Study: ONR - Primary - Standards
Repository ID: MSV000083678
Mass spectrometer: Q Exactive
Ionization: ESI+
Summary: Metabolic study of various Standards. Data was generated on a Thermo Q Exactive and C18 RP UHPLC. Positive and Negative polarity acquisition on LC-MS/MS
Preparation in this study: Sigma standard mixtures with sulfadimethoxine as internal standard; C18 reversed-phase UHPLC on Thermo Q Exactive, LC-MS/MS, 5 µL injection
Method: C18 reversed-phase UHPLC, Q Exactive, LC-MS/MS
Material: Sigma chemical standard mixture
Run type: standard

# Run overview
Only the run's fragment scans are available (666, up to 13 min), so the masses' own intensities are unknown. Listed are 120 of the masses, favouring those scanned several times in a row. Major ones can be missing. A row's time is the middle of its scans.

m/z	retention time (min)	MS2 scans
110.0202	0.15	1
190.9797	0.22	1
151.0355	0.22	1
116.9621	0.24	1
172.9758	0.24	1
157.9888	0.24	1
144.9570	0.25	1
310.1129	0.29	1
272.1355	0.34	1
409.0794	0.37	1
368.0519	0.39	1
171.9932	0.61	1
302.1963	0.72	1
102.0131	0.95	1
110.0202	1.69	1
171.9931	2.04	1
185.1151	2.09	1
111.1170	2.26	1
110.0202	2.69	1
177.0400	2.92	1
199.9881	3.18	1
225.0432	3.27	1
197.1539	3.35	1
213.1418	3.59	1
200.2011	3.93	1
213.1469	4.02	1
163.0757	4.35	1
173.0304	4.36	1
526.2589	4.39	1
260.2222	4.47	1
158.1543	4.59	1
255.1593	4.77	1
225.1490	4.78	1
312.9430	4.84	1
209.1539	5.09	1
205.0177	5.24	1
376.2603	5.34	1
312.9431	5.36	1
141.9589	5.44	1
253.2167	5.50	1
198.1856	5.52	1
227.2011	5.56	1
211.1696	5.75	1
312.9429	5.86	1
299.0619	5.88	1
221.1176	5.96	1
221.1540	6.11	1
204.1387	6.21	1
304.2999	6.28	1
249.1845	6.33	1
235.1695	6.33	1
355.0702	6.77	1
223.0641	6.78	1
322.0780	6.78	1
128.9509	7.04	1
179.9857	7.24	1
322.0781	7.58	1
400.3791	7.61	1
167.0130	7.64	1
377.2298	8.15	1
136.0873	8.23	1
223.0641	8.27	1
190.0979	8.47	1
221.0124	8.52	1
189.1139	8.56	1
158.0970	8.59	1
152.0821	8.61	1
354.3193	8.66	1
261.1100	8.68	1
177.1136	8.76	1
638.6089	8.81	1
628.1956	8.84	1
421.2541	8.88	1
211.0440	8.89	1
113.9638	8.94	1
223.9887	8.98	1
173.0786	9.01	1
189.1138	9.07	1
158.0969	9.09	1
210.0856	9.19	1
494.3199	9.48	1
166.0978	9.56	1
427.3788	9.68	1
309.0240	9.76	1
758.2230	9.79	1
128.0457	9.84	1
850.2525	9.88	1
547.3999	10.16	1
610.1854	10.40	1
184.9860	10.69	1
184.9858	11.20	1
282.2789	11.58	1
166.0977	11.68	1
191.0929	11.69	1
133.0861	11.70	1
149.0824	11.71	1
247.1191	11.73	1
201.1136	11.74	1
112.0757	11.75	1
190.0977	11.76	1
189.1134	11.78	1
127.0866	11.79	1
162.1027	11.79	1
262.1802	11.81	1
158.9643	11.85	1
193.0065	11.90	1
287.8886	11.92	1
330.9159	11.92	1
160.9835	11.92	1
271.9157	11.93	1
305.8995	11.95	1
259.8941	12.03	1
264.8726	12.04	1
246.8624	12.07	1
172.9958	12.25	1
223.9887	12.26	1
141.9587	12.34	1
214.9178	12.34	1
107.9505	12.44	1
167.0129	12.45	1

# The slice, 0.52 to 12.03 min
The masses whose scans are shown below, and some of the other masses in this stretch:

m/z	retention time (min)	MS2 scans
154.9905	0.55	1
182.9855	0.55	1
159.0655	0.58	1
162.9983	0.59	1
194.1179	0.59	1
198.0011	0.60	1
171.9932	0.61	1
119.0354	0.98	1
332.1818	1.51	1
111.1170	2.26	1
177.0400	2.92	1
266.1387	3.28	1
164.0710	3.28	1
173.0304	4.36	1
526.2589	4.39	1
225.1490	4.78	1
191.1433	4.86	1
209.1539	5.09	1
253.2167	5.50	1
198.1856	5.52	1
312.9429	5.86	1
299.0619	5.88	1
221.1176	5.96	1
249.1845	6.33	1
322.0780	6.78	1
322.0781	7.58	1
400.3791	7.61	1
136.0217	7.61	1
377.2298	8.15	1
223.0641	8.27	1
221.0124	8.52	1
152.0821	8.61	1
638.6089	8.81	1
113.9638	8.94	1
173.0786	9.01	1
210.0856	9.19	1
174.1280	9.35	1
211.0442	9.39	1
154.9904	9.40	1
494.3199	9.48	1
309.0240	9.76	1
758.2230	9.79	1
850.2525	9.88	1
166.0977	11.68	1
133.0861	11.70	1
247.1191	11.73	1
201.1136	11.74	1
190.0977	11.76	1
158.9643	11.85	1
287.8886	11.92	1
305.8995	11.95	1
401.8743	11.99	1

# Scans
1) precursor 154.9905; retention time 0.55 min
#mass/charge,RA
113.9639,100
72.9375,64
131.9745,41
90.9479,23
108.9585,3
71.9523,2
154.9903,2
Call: Reads as inorganic or metal-containing ion. (p = 0.80)

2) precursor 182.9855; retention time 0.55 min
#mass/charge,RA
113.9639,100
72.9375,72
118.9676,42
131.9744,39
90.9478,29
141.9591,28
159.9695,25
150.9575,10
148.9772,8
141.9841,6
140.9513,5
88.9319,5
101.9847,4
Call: Reads as inorganic or metal-containing ion. (p = 0.80)

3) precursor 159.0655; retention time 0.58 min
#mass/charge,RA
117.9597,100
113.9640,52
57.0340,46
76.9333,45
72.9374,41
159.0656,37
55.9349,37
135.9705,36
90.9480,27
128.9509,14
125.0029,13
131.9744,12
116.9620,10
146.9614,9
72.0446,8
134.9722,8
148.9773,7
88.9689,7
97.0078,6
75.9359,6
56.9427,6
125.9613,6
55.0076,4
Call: Reads as inorganic or metal-containing ion. A better scan would help confirm this. (p = 0.78)

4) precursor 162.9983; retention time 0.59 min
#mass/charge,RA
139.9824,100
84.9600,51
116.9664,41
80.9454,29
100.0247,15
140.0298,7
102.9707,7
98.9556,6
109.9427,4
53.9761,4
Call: Reads as inorganic or metal-containing ion. (p = 0.80)

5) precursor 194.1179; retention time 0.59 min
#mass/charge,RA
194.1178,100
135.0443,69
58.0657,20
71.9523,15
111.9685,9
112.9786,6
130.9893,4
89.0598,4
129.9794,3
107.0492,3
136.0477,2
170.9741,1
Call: Likely formula C11H16NO2 ([M]+, ion C11H16NO2+). (p = 0.81).
Fragment ions: 58.0657 = C3H8N+ loss of C8H8O2; 107.0492 = C7H7O+ loss of C4H9NO; 135.0443 = C8H7O2+ loss of C3H9N; 194.1178 = C11H16NO2+ (precursor)
Chance of each structure for C11H16NO2 [M]+: (4-carboxyphenyl)methyl-trimethylazanium, C[N+](C)(C)Cc1ccc(C(=O)O)cc1, p=48%; (3-carboxyphenyl)methyl-trimethylazanium, C[N+](C)(C)Cc1cccc(C(=O)O)c1, p=3%; not listed, p=49%

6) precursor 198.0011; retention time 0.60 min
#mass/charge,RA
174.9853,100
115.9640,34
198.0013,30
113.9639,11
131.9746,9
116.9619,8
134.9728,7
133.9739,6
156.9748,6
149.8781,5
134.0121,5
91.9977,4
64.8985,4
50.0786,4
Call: Reads as inorganic or metal-containing ion. (p = 0.80)

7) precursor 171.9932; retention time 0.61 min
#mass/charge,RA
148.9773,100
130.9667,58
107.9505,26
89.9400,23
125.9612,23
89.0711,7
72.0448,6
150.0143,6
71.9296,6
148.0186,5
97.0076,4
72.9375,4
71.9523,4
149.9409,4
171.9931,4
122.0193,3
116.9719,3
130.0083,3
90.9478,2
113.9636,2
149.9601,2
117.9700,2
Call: Reads as inorganic or metal-containing ion. (p = 0.80)

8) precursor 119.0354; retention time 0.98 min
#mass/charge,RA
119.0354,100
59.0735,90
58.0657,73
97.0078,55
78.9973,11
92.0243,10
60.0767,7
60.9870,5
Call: Ion formula probably C5H3N4+. This ion alone may not settle the call.

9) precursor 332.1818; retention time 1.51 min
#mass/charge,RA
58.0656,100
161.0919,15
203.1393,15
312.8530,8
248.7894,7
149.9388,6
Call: Candidate ion formulas, none certain: C14H26N3O6+, score 0.47. Mass differences fit C5H7NO3 to 203.1393.

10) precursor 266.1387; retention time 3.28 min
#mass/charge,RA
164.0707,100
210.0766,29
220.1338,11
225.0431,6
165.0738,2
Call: The ion is C14H20NO4+. (p = 0.99).
Fragment ions: 164.0707 = C9H10NO2+ loss of C5H10O2; 210.0766 = C10H12NO4+ loss of C4H8; 220.1338 = C13H18NO2+ loss of CH2O2

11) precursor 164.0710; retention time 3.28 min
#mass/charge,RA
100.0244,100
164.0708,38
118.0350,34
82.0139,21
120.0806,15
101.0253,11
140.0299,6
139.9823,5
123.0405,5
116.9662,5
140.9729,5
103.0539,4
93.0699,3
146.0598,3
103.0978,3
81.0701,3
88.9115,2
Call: Ion formula probably C9H10NO2+. This ion alone may not settle the call. Some main peaks are unassigned, so the spectrum may be mixed.

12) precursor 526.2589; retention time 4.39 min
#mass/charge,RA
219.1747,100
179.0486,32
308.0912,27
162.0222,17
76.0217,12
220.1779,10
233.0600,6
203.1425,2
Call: Likely formula C25H39N3O7S ([M+H]+, ion C25H40N3O7S+). (p = 0.95).
Fragment ions: 76.0217 = C2H6NS+; 162.0222 = C5H8NO3S+; 219.1747 = C15H23O+; 308.0912 = C10H18N3O6S+

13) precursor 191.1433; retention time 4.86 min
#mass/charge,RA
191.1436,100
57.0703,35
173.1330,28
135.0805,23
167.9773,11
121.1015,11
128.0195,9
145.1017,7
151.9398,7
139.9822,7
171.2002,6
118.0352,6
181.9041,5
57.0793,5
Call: The ion is C13H19O+. (p = 0.99).
Fragment ions: 57.0703 = C4H9+ loss of C9H10O; 121.1015 = C9H13+ loss of C4H6O; 135.0805 = C9H11O+ loss of C4H8; 145.1017 = C11H13+ loss of C2H6O; 173.1330 = C13H17+ loss of H2O; 191.1436 = C13H19O+ (precursor)

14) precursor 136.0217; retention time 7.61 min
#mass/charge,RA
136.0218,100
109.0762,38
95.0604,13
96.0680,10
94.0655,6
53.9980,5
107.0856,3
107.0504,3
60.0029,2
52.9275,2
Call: Unassigned.

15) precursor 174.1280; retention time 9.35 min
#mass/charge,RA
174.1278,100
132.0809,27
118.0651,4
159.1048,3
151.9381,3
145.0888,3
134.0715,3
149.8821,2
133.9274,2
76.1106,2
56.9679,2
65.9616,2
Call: [M+H]+ of C12H15N; best candidate, uncertain: 2,2,4-Trimethyl-1,2-dihydroquinoline, CC1=CC(C)(C)Nc2ccccc21. (p = 0.61).
Fragment ions: 118.0651 = C8H8N+ loss of C4H8; 132.0809 = C9H10N+ loss of C3H6; 145.0888 = C10H11N+•; 159.1048 = C11H13N+•; 174.1278 = C12H16N+ (precursor)
Chance of each structure for C12H15N [M+H]+: 2,2,4-Trimethyl-1,2-dihydroquinoline, CC1=CC(C)(C)Nc2ccccc21, p=61%; 9-methyl-1-azatricyclo[6.3.1.04,12]dodeca-4(12),5,7-triene, CC1CCN2CCc3cccc1c32, p=3%; not listed, p=36%

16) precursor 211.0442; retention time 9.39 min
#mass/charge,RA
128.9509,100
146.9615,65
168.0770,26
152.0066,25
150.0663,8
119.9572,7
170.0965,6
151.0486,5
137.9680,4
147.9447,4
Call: Reads as inorganic or metal-containing ion. (p = 0.80)

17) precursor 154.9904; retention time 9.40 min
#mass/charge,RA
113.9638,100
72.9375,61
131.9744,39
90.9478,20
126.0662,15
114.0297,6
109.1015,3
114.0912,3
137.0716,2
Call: Reads as inorganic or metal-containing ion. (p = 0.80)

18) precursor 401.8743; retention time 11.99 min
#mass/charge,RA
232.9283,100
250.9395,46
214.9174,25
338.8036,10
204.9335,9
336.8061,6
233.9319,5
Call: Reads as inorganic or metal-containing ion. (p = 0.80)

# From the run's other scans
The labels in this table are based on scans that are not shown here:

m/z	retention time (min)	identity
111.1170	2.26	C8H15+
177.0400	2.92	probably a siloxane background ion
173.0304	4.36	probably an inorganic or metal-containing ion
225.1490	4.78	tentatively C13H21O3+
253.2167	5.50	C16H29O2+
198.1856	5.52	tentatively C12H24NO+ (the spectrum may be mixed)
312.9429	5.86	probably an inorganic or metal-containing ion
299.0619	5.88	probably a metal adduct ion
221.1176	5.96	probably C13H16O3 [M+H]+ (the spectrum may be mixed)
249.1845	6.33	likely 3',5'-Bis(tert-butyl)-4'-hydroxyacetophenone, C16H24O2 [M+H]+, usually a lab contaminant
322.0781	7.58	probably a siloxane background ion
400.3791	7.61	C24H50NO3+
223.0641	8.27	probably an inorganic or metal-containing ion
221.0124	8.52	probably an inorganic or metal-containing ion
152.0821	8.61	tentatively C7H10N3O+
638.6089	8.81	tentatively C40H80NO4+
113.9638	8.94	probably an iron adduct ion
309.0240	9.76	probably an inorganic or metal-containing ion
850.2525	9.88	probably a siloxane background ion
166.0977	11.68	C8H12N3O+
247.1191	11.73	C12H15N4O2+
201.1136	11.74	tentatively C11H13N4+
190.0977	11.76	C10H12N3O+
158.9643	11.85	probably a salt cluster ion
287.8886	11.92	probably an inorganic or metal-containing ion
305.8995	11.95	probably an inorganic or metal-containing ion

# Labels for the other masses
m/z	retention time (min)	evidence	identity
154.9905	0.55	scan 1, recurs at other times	probably an inorganic or metal-containing ion (perhaps background, or a peak's tail)
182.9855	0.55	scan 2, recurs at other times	probably an inorganic or metal-containing ion (perhaps background, or a peak's tail)
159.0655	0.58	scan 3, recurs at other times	probably an inorganic or metal-containing ion (perhaps background, or a peak's tail)
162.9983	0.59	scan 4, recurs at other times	probably an inorganic or metal-containing ion (perhaps background, or a peak's tail)
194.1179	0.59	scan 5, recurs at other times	probably C11H16NO2 [M]+ (perhaps background, or a peak's tail)
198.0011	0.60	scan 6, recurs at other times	probably an inorganic or metal-containing ion (perhaps background, or a peak's tail)
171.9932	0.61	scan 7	probably an inorganic or metal-containing ion
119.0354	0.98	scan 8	tentatively C5H3N4+
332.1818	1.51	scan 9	unknown
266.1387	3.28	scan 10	C14H20NO4+
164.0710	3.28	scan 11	tentatively C9H10NO2+ (the spectrum may be mixed)
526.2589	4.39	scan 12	probably C25H39N3O7S [M+H]+
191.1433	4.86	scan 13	C13H19O+
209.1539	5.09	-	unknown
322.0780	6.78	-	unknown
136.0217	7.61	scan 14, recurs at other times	unknown (perhaps background, or a peak's tail)
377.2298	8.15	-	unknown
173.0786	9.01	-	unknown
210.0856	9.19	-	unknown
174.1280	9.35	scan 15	tentatively 2,2,4-Trimethyl-1,2-dihydroquinoline, C12H15N [M+H]+, usually a lab contaminant
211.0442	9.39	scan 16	probably an inorganic or metal-containing ion
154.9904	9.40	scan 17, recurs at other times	probably an inorganic or metal-containing ion (perhaps background, or a peak's tail)
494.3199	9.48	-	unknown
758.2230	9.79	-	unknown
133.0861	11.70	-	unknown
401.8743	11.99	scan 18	probably an inorganic or metal-containing ion